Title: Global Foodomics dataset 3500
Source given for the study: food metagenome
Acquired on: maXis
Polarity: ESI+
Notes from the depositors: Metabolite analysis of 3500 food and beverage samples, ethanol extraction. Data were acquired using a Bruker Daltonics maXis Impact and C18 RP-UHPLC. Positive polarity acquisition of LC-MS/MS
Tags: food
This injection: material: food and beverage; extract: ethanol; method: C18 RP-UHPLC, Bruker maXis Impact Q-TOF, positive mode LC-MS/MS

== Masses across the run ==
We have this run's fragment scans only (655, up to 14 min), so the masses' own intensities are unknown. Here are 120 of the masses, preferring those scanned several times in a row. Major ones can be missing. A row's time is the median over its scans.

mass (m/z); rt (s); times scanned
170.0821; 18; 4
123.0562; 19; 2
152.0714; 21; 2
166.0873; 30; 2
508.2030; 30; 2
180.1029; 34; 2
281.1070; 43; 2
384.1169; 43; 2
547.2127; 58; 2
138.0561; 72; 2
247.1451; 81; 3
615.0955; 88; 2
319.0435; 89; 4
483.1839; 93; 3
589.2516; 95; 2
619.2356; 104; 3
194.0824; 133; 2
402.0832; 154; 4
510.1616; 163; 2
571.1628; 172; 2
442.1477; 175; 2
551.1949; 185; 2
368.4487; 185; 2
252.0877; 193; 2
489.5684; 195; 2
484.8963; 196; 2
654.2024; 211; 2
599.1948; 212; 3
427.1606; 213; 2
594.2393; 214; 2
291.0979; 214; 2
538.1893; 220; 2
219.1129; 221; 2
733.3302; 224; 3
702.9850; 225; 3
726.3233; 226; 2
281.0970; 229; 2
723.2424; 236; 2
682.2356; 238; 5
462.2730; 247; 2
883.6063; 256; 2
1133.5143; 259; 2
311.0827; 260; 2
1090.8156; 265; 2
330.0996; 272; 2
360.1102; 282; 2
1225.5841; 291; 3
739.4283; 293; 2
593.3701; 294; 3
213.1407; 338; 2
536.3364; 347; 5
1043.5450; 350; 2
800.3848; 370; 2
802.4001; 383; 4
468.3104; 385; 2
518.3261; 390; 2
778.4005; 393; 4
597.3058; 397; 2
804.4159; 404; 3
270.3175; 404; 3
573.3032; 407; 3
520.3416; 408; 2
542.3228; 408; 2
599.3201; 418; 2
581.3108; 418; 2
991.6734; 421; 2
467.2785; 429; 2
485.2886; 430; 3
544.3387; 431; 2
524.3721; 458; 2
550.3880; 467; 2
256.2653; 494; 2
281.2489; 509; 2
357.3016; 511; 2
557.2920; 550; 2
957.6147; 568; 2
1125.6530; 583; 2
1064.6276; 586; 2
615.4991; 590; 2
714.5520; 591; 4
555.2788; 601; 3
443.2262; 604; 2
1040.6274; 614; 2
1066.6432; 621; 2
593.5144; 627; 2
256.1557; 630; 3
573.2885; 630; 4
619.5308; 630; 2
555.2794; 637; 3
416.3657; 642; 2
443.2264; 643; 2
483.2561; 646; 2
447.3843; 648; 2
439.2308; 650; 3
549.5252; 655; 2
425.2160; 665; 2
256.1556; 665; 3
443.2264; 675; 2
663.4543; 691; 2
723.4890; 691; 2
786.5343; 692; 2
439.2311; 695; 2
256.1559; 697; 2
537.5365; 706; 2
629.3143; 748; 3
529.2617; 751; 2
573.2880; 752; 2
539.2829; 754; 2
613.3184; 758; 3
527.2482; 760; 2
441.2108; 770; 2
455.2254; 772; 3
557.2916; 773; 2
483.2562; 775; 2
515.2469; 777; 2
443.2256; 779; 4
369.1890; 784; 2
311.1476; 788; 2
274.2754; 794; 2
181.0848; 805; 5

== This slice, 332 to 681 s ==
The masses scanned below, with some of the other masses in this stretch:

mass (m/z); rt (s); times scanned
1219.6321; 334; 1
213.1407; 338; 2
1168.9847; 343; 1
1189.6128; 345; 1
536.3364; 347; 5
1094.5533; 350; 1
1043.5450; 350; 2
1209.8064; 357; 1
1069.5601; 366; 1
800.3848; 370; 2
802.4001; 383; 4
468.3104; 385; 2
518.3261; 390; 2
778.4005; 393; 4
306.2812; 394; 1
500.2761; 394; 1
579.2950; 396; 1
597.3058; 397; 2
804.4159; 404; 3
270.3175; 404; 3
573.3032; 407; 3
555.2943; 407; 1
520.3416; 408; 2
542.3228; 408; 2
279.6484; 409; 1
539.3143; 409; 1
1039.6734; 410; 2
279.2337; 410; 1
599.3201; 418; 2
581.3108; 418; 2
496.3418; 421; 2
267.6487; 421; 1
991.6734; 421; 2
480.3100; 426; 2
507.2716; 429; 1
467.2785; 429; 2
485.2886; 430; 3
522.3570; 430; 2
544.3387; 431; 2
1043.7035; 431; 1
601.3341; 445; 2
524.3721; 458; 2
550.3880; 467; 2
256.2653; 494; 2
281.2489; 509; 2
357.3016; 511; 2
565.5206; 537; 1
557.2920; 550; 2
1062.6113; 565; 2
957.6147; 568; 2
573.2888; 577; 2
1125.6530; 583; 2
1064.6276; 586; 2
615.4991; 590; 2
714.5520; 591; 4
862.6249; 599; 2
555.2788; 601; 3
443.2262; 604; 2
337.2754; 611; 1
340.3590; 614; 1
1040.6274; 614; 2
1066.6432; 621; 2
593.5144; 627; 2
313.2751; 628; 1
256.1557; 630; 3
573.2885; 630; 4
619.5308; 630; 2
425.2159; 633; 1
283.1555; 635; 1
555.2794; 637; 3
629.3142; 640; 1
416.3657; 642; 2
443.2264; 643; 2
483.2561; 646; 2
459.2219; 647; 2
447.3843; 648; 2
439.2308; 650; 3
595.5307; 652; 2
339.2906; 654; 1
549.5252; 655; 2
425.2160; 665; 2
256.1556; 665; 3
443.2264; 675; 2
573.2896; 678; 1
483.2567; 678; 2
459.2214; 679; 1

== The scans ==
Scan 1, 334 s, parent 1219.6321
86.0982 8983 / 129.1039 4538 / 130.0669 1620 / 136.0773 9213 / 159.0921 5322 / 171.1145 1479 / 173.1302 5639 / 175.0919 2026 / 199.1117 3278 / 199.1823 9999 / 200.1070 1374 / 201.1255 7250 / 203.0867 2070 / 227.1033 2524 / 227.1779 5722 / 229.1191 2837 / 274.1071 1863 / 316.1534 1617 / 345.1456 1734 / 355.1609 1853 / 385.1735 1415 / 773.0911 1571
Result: Fragments with one fitting formula: 136.0773 C8H10NO+, 130.0669 C9H8N+, 129.1039 C6H13N2O+, 86.0982 C5H12N+. Possible markers: 136.0773 (tyrosine immonium), 130.0669 (indole methylene), 86.0982 (leucine or isoleucine immonium).

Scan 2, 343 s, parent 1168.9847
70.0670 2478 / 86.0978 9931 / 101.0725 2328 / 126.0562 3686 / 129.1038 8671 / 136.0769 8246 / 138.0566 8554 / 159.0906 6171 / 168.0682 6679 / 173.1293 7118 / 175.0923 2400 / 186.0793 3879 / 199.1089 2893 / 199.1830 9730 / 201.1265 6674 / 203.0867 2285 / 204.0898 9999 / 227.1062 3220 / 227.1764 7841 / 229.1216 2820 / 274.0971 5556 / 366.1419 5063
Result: Fragments with one fitting formula: 138.0566 C7H8NO2+, 129.1038 C6H13N2O+, 101.0725 C4H9N2O+, 86.0978 C5H12N+. Possible markers: 86.0978 (leucine or isoleucine immonium).

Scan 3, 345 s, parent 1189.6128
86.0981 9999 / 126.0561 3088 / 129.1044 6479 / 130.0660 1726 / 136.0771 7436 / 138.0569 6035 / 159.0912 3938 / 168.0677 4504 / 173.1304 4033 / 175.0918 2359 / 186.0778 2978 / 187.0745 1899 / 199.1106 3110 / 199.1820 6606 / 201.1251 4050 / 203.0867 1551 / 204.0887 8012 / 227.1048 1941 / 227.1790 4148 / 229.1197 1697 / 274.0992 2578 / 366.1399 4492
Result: Fragments with one fitting formula: 168.0677 C8H10NO3+, 138.0569 C7H8NO2+, 130.0660 C9H8N+, 129.1044 C6H13N2O+, 86.0981 C5H12N+. Possible markers: 130.0660 (indole methylene), 86.0981 (leucine or isoleucine immonium).

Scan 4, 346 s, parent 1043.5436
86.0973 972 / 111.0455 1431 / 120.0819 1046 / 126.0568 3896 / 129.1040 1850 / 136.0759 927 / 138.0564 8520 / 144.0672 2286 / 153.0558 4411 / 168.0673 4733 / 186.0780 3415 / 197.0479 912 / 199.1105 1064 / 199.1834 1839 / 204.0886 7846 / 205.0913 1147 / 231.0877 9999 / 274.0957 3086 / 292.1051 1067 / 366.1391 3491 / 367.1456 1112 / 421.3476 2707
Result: Fragments with one fitting formula: 144.0672 C6H10NO3+, 129.1040 C6H13N2O+, 126.0568 C6H8NO2+, 120.0819 C8H10N+, 111.0455 C6H7O2+, 86.0973 C5H12N+.

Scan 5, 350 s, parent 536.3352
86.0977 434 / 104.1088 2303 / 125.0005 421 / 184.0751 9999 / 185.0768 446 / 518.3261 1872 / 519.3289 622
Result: C26H51NO8P+; most likely C26H50NO8P as [M+H]+. No structure assigned. (p = 0.80). Class: Glycerophospholipids.
Peak assignments: 86.0977 C5H12N+ | 104.1088 C5H14NO+ | 125.0005 C2H6O4P+ | 184.0751 C5H15NO4P+ | 518.3261 C26H49NO7P+ (H2O lost)

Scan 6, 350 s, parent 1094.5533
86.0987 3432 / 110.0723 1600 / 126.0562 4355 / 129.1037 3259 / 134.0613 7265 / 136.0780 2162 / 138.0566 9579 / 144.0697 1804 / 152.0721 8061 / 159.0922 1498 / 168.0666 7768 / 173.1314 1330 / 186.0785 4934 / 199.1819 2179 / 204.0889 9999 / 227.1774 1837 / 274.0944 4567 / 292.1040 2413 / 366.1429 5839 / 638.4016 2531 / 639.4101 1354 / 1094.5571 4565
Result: C55H84NO21+; most likely C55H83NO21 as [M+H]+. No structure assigned. (p = 0.79). Class: Prenol lipids. This scan alone may not settle the call.
Chance of each structure for C55H83NO21 [M+H]+: avenacin A-1, CNc1ccccc1C(=O)OC1CC2(C)C(O)CC3(C)C4(C)CCC5C(C)(CO)C(OC6OCC(OC7OC(CO)C(O)C(O)C7O)C(O)C6OC6OC(CO)C(O)C(O)C6O)CCC5(C)C4CC4OC43C2CC1(C)C=O: 0.45 | CNc1ccccc1C(=O)OC1CC2(C)CCC3(C)C4(C)CCC5C(C)(CO)C(OC6OCC(OC7OC(CO)C(O)C(O)C7O)C(O)C6OC6OC(CO)C(O)C(O)C6O)CCC5(C)C4CC4OC43C2(O)CC1(C)C=O: 0.09 | CNc1ccc(C(=O)OC2CC3(C)CCC4(C)C5(C)CCC6C(C)(CO)C(OC7OCC(OC8OC(CO)C(O)C(O)C8O)C(O)C7OC7OC(CO)C(O)C(O)C7O)CCC6(C)C5CC5OC54C3(O)CC2(C)C=O)cc1: 0.08 | none of these: 0.38
Peak assignments: 126.0562 C6H8NO2+ | 134.0613 C8H8NO+ | 138.0566 C7H8NO2+ | 152.0721 C8H10NO2+ | 168.0666 C8H10NO3+ | 186.0785 C8H12NO4+ | 204.0889 C8H14NO5+ | 274.0944 C11H16NO7+ | 292.1040 C11H18NO8+ | 366.1429 C14H24NO10+ | 638.4016 C42H54O5+• | 639.4101 C42H55O5+ | 1094.5571 precursor

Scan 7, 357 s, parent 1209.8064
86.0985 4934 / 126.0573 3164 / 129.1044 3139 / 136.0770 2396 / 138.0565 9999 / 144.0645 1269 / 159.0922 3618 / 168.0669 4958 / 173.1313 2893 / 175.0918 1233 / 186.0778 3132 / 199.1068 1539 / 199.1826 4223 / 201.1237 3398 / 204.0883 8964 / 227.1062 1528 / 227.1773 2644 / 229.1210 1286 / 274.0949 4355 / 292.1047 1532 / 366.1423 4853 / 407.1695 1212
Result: Fragments with one fitting formula: 138.0565 C7H8NO2+, 129.1044 C6H13N2O+.

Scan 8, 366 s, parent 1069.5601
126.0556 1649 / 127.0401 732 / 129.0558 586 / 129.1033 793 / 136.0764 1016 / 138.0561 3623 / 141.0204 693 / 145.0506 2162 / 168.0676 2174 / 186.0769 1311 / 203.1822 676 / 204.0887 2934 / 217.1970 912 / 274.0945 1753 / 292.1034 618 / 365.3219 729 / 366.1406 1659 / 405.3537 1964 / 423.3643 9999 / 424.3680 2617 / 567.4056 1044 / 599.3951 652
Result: [M+H]+ of C54H84O21; probably Soyasaponin bg, CC1=C(O)C(=O)CC(OC2CC(C)(C)CC3C4=CCC5C6(C)CCC(OC7OC(C(=O)O)C(O)C(O)C7OC7OC(CO)C(O)C(O)C7OC7OC(C)C(O)C(O)C7O)C(C)(CO)C6CCC5(C)C4(C)CCC23C)O1 or a near isomer.

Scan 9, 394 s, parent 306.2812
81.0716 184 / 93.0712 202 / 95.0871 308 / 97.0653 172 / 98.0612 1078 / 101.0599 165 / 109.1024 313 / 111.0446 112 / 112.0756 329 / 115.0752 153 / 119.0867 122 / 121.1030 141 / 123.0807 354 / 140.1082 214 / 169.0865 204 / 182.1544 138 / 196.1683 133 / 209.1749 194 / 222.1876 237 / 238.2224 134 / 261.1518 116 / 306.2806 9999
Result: C20H36NO+; most likely C20H35NO as [M+H]+. No structure assigned. (p = 0.77).
Chance of each structure for C20H35NO [M+H]+: 2-[(8Z,11Z)-heptadeca-8,11-dienyl]-4,5-dihydro-1,3-oxazole, CCCCCC=CCC=CCCCCCCCC1=NCCO1: 0.14 | none of these: 0.86
Peak assignments: 81.0716 C6H9+ | 93.0712 C7H9+ | 95.0871 C7H11+ | 97.0653 C6H9O+ | 98.0612 C5H8NO+ | 109.1024 C8H13+ (C12H23NO lost) | 112.0756 C6H10NO+ (C14H26 lost) | 119.0867 C9H11+ (C11H25NO lost) | 121.1030 C9H13+ (C11H23NO lost) | 140.1082 C8H14NO+ (C12H22 lost) | 182.1544 C11H20NO+ (C9H16 lost) | 222.1876 C14H24NO+ (C6H12 lost) | 306.2806 precursor

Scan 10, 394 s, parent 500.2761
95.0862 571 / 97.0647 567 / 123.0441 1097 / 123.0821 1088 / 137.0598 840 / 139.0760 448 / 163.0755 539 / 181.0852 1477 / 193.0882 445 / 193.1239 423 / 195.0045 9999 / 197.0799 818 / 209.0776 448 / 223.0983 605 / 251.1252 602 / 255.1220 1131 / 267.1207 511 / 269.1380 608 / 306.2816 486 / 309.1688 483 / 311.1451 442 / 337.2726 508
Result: Probably LPE 18:2, C23H44NO7P, as [M+Na]+. This scan alone may not settle the call. (p = 0.80).
Peak assignments: 95.0862 C7H11+ | 97.0647 C6H9O+ | 123.0441 C7H7O2+ | 137.0598 C8H9O2+ | 139.0760 C8H11O2+ | 181.0852 C8H14NaO3+ | 193.0882 C11H13O3+ | 193.1239 C12H17O2+ | 195.0045 C3H9NaO6P+ | 197.0799 C8H14NaO4+ | 223.0983 C12H15O4+ | 306.2816 C20H36NO+ (C3H8NaO6P lost) | 337.2726 C19H38NaO3+ (C4H6NO4P lost)

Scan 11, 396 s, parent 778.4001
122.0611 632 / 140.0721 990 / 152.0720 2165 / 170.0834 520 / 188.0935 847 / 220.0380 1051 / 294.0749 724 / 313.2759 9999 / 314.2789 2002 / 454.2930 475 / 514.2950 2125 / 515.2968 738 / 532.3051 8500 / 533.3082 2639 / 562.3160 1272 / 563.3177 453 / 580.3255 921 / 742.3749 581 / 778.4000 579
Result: Fragments with one fitting formula: 170.0834 C8H12NO3+, 140.0721 C7H10NO2+.

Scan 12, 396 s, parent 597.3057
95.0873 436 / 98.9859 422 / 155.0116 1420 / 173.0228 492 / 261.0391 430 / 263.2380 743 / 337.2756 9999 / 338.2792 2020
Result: A weak lead: LPI 18:2, C27H49O12P, [M+H]+. (p = 0.67).
Peak assignments: 95.0873 C7H11+ | 98.9859 H4O4P+ | 155.0116 C3H8O5P+ | 173.0228 C3H10O6P+ | 261.0391 C6H14O9P+ | 263.2380 C18H31O+ | 337.2756 C21H37O3+

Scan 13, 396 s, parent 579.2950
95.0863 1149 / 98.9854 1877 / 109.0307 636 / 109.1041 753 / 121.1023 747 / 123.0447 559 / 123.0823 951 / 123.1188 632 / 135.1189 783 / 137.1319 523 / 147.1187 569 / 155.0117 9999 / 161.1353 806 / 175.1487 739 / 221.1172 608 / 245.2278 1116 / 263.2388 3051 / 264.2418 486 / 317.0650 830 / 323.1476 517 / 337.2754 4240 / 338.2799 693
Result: Elutes with scan 12, and the two masses fit one molecule, C27H49O12P, as [M+H]+ there and [M+H-H2O]+ here. So this ion is probably C27H48O11P+.
Peak assignments: 95.0863 C7H11+ | 98.9854 H4O4P+ | 121.1023 C9H13+ | 123.0447 C7H7O2+ | 123.1188 C9H15+ | 135.1189 C10H15+ | 147.1187 C11H15+ | 155.0117 C3H8O5P+ | 175.1487 C13H19+ | 245.2278 C18H29+ | 263.2388 C18H31O+ | 317.0650 C9H18O10P+ | 337.2754 C21H37O3+

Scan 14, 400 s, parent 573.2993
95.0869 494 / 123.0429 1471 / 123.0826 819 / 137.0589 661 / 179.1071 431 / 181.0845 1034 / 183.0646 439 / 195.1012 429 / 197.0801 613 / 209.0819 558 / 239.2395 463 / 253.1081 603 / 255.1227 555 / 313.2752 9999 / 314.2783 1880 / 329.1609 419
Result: Ion formula probably C23H41N8O9+. This spectrum alone may not be enough to confirm it. (p = 0.67).
Peak assignments: 95.0869 C7H11+ | 195.1012 C7H11N6O+ | 197.0801 C6H9N6O2+ | 209.0819 C11H13O4+ | 239.2395 C16H31O+ | 255.1227 C9H15N6O3+

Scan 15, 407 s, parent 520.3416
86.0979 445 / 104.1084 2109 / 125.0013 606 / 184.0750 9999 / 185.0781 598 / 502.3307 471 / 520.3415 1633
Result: LPC 18:2, C26H50NO7P, [M+H]+; lysophosphatidylcholine by its class-specific fragments.
Peak assignments: 86.0979 C5H12N+ | 104.1084 C5H14NO+ | 125.0013 C2H6O4P+ | 184.0750 C5H15NO4P+ | 502.3307 C26H49NO6P+ (H2O lost) | 520.3415 precursor

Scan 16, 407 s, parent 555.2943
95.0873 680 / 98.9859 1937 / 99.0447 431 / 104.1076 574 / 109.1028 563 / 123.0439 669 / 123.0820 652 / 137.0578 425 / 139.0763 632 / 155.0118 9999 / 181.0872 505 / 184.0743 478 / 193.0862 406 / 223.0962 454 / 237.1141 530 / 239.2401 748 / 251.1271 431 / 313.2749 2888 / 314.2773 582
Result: Probably LPI 16:0, C25H49O12P, as [M+H-H2O]+. This scan alone may not settle the call. (p = 0.71).
Peak assignments: 95.0873 C7H11+ | 98.9859 H4O4P+ | 99.0447 C5H7O2+ | 109.1028 C8H13+ | 139.0763 C8H11O2+ | 155.0118 C3H8O5P+ | 181.0872 C10H13O3+ | 237.1141 C13H17O4+ | 239.2401 C16H31O+ | 313.2749 C19H37O3+

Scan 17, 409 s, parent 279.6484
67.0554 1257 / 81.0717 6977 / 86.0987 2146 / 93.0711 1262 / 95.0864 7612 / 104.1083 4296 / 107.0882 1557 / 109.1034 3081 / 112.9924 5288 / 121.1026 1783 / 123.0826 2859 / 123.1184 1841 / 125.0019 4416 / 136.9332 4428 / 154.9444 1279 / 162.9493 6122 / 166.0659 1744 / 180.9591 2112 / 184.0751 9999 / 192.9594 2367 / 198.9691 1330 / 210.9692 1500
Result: Reads as inorganic or metal-containing ion. This scan alone may not settle the call. (p = 0.78)

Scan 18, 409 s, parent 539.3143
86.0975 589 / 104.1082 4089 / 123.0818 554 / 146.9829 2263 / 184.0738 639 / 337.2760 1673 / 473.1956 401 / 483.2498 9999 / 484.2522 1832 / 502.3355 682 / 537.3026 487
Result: Fragments with one fitting formula: 104.1082 C5H14NO+, 86.0975 C5H12N+. Possible markers: 104.1082 (choline).

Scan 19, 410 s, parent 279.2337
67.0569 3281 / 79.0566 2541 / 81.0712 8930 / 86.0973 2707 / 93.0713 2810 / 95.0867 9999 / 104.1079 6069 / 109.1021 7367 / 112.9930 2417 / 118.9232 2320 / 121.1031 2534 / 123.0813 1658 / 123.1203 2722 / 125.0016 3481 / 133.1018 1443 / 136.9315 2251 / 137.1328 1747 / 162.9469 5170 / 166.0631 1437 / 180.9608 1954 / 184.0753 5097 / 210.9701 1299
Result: Fragments with one fitting formula: 133.1018 C10H13+, 121.1031 C9H13+, 109.1021 C8H13+, 95.0867 C7H11+, 93.0713 C7H9+, 86.0973 C5H12N+, 81.0712 C6H9+.

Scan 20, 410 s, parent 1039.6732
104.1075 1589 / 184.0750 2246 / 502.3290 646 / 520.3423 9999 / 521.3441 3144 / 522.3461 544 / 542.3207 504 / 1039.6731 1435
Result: Elutes with scan 15, and the two masses fit one molecule, C26H50NO7P, as [M+H]+ there and [2M+H]+ here. So this ion is probably C52H101N2O14P2+.

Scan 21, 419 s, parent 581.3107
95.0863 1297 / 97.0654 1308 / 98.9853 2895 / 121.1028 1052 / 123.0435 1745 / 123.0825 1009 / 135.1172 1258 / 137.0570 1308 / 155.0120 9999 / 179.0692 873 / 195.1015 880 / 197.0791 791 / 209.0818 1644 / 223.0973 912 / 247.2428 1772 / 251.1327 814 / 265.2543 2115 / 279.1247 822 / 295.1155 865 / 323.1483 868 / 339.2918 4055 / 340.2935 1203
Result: A weak lead: LPI 18:1, C27H51O12P, [M+H-H2O]+. (p = 0.59).
Peak assignments: 95.0863 C7H11+ | 97.0654 C6H9O+ | 98.9853 H4O4P+ | 121.1028 C9H13+ | 135.1172 C10H15+ | 155.0120 C3H8O5P+ | 209.0818 C11H13O4+ | 223.0973 C12H15O4+ | 247.2428 C18H31+ | 265.2543 C18H33O+ | 279.1247 C15H19O5+ | 295.1155 C22H15O+ | 339.2918 C21H39O3+

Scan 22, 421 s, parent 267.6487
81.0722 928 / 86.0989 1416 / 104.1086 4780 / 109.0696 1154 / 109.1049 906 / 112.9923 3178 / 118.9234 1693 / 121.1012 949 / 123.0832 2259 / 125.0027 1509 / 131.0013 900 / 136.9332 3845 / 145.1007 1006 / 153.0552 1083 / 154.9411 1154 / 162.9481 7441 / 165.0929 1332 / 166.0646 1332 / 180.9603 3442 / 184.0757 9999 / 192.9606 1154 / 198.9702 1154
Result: Unassigned.

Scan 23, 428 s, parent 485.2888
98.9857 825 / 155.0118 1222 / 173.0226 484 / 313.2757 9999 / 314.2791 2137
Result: Lipid LPG 16:0 (C22H45O9P, [M+H]+), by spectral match. Belongs to lysophosphatidylglycerol.
Peak assignments: 155.0118 C3H8O5P+ | 173.0226 C3H10O6P+ | 313.2757 C19H37O3+ (C3H9O6P lost)

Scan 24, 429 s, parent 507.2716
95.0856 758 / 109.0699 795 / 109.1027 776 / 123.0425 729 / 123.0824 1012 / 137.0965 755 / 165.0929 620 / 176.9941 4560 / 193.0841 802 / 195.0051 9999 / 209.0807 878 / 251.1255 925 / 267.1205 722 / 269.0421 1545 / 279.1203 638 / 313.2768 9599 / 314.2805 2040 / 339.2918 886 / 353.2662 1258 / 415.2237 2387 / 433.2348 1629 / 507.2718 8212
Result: Appears at about the same time as scan 23, and together they fit one molecule, C22H45O9P, as [M+H]+ there and [M+Na]+ here. Probably LPG 16:0, C22H45O9P, as [M+Na]+. (p = 0.73).
Peak assignments: 95.0856 C7H11+ | 109.1027 C8H13+ | 123.0425 C5H8NaO2+ | 137.0965 C9H13O+ | 165.0929 C10H13O2+ | 176.9941 C3H7NaO5P+ | 195.0051 C3H9NaO6P+ | 313.2768 C19H37O3+ (C3H8NaO6P lost) | 415.2237 C19H37NaO6P+ (C3H8O3 lost) | 433.2348 C19H39NaO7P+ (C3H6O2 lost) | 507.2718 precursor

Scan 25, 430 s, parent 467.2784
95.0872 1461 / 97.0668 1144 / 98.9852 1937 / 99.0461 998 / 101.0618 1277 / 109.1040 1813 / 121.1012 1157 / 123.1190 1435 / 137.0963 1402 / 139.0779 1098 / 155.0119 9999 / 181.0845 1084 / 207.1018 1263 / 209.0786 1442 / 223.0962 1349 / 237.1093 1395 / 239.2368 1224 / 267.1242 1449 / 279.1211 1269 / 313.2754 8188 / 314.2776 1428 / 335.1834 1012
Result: Elutes with scan 23, and together they fit one molecule, C22H45O9P, as [M+H]+ there and [M+H-H2O]+ here. The ion is then C22H44O8P+.
Peak assignments: 95.0872 C7H11+ | 98.9852 H4O4P+ | 121.1012 C9H13+ | 137.0963 C9H13O+ | 155.0119 C3H8O5P+ | 313.2754 C19H37O3+ (C3H7O5P lost)

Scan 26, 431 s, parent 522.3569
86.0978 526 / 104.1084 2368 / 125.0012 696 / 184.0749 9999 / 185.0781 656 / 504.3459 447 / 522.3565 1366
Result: Fragments are those of a lysophosphatidylcholine. Mass fits LPC 18:1, C26H52NO7P, as [M+H]+. The chain is known only by its carbons and double bonds.
Peak assignments: 86.0978 C5H12N+ | 104.1084 C5H14NO+ | 125.0012 C2H6O4P+ | 184.0749 C5H15NO4P+ | 504.3459 C26H51NO6P+ (H2O lost) | 522.3565 precursor

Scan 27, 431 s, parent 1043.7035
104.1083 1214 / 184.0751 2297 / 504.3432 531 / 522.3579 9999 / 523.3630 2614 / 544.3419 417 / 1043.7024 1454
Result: Appears at about the same time as scan 26, and together they fit one molecule, C26H52NO7P, as [M+H]+ there and [2M+H]+ here. So this ion is probably C52H105N2O14P2+.

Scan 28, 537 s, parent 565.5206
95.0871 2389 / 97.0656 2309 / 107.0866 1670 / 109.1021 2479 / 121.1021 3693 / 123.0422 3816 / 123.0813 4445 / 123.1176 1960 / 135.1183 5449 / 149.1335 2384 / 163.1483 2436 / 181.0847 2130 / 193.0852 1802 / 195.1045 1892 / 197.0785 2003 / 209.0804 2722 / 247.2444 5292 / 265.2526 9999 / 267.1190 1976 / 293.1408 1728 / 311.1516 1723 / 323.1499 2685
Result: Ion formula probably C36H69O4+.

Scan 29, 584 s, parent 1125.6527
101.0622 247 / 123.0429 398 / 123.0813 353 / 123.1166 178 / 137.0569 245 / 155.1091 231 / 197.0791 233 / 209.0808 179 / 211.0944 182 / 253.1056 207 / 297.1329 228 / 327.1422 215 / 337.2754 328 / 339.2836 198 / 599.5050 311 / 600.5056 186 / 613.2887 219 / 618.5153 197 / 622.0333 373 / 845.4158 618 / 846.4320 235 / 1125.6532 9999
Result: Not annotated.

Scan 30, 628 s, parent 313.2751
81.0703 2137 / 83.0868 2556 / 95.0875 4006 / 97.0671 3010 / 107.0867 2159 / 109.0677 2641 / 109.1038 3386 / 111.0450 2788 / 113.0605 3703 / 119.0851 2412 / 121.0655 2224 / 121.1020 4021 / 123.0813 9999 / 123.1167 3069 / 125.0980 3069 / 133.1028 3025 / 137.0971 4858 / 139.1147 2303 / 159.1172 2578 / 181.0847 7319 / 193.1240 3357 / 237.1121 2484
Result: C19H37O3+; most likely C19H36O3 as [M+H]+. No structure assigned. (p = 0.81).
Peak assignments: 81.0703 C6H9+ | 83.0868 C6H11+ | 107.0867 C8H11+ | 111.0450 C6H7O2+ | 113.0605 C6H9O2+ | 121.0655 C8H9O+ | 121.1020 C9H13+ | 125.0980 C8H13O+ (C11H24O2 lost) | 133.1028 C10H13+ | 137.0971 C9H13O+ | 159.1172 C12H15+

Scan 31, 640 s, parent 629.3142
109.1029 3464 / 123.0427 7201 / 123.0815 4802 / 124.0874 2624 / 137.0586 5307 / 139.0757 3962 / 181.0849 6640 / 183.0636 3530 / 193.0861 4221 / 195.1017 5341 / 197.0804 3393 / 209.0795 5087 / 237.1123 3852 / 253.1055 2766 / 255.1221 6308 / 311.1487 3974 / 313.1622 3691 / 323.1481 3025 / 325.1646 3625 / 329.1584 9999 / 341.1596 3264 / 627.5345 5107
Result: Fragments with one fitting formula: 124.0874 C6H10N3+, 109.1029 C8H13+. Tentative formulas, best first: C29H50NaO13+, score 0.08.

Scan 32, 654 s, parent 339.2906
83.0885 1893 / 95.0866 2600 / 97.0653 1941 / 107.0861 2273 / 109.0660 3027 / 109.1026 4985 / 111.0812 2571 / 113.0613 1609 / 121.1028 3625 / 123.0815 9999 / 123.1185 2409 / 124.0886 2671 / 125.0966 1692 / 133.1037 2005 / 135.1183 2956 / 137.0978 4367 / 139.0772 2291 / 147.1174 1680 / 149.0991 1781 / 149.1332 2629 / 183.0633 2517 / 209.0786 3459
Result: Ion formula probably C21H39O3+. (p = 0.79).
Peak assignments: 95.0866 C7H11+ | 97.0653 C6H9O+ | 107.0861 C8H11+ | 109.0660 C7H9O+ | 109.1026 C8H13+ | 111.0812 C7H11O+ | 113.0613 C6H9O2+ | 121.1028 C9H13+ | 123.1185 C9H15+ | 125.0966 C8H13O+ | 135.1183 C10H15+ | 137.0978 C9H13O+ | 139.0772 C8H11O2+ | 147.1174 C11H15+ | 149.1332 C11H17+ (C10H22O3 lost)

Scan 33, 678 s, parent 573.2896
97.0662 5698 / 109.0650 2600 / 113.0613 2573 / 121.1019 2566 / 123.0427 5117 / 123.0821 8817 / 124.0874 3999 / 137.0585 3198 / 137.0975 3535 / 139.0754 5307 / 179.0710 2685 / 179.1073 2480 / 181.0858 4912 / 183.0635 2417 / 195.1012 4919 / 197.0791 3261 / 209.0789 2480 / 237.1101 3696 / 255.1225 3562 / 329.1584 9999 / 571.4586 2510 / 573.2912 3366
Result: Fragments with one fitting formula: 121.1019 C9H13+, 113.0613 C6H9O2+, 97.0662 C6H9O+.

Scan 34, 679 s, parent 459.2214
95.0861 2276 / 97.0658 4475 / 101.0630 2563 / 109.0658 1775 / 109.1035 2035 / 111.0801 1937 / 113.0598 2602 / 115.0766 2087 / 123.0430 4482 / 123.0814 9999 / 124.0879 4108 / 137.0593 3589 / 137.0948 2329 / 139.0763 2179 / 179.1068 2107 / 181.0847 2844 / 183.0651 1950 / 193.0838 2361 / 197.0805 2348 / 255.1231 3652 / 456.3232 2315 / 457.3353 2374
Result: Fragments with one fitting formula: 95.0861 C7H11+. Tentative formulas, best first: C20H36NaO10+, score 0.13.

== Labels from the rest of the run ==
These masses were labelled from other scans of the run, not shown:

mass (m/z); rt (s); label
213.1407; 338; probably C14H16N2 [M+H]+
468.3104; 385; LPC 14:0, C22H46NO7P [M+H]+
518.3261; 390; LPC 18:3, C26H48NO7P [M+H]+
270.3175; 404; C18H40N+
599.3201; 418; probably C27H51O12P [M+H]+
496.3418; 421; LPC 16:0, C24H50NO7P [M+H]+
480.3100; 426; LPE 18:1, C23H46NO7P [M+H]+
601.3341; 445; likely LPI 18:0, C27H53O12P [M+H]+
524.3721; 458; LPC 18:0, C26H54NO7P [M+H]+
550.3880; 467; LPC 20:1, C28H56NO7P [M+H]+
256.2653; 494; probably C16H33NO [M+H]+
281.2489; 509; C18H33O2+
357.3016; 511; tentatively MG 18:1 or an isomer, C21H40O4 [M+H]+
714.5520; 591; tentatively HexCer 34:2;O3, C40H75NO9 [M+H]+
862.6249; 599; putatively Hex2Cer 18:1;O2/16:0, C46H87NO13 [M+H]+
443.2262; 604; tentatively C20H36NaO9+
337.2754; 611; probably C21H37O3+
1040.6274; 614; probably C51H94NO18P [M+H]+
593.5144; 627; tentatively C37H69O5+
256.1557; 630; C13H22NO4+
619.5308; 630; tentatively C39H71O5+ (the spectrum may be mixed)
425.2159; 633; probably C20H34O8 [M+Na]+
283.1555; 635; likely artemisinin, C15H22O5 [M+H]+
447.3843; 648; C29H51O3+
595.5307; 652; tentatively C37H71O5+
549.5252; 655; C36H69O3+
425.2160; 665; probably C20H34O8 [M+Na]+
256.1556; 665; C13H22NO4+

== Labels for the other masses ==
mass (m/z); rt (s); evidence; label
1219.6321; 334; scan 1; no label
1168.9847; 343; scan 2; no label
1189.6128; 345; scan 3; no label
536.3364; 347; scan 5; probably C26H50NO8P [M+H]+
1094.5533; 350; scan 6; probably C55H83NO21 [M+H]+
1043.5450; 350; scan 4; no label
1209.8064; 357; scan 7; no label
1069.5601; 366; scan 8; likely Soyasaponin bg or an isomer, C54H84O21 [M+H]+
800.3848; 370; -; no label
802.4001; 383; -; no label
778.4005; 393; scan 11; no label
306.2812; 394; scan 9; probably C20H35NO [M+H]+
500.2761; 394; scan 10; likely LPE 18:2, C23H44NO7P [M+Na]+
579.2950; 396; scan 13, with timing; probably [M+H-H2O]+ of the molecule that gives 597.3058 (tentatively LPI 18:2)
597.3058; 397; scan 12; tentatively LPI 18:2, C27H49O12P [M+H]+
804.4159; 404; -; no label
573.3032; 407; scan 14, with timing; tentatively C23H41N8O9+, though it may just be [M+H]+ of the molecule that gives 555.2943 (likely LPI 16:0)
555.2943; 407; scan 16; likely LPI 16:0, C25H49O12P [M+H-H2O]+
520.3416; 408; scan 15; LPC 18:2, C26H50NO7P [M+H]+
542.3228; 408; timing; probably [M+Na]+ of the molecule that gives 520.3416 (LPC 18:2)
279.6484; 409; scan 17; probably an inorganic or metal-containing ion
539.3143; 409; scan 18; no label
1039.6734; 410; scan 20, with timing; probably [2M+H]+ of the molecule that gives 520.3416 (LPC 18:2)
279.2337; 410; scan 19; no label
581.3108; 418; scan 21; tentatively LPI 18:1, C27H51O12P [M+H-H2O]+
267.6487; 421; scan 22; no label
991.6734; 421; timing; probably [2M+H]+ of the molecule that gives 496.3418 (LPC 16:0)
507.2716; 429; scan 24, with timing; probably [M+Na]+ of the molecule that gives 485.2886 (putatively LPG 16:0)
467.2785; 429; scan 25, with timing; probably [M+H-H2O]+ of the molecule that gives 485.2886 (putatively LPG 16:0)
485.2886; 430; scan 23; putatively LPG 16:0, C22H45O9P [M+H]+
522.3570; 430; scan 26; LPC 18:1, C26H52NO7P [M+H]+
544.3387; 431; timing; probably [M+Na]+ of the molecule that gives 522.3570 (LPC 18:1)
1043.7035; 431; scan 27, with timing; probably [2M+H]+ of the molecule that gives 522.3570 (LPC 18:1)
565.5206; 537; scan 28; tentatively C36H69O4+
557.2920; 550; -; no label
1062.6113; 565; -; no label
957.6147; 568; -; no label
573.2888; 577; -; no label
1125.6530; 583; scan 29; no label
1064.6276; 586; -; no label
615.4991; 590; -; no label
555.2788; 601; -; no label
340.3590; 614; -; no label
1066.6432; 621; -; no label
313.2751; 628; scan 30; probably C19H36O3 [M+H]+
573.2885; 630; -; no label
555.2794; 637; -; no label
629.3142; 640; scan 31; no label
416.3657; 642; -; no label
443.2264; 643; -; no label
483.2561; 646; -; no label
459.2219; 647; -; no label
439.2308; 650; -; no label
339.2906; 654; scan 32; tentatively C21H39O3+
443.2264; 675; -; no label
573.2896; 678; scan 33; no label
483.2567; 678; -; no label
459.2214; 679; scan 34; no label

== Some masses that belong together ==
- At 397 s, 2 masses probably come from one molecule, tentatively LPI 18:2 (C27H49O12P): 597.3058 [M+H]+ and 579.2950 [M+H-H2O]+.
- At 408 s, 3 masses probably come from one molecule, LPC 18:2 (C26H50NO7P): 520.3416 [M+H]+, 542.3228 [M+Na]+ and 1039.6734 [2M+H]+.
- At 421 s, 2 masses probably come from one molecule, LPC 16:0 (C24H50NO7P): 496.3418 [M+H]+ and 991.6734 [2M+H]+.
- At 430 s, 3 masses probably come from one molecule, putatively LPG 16:0 (C22H45O9P): 485.2886 [M+H]+, 507.2716 [M+Na]+ and 467.2785 [M+H-H2O]+.
- At 430 s, 3 masses probably come from one molecule, LPC 18:1 (C26H52NO7P): 522.3570 [M+H]+, 544.3387 [M+Na]+ and 1043.7035 [2M+H]+.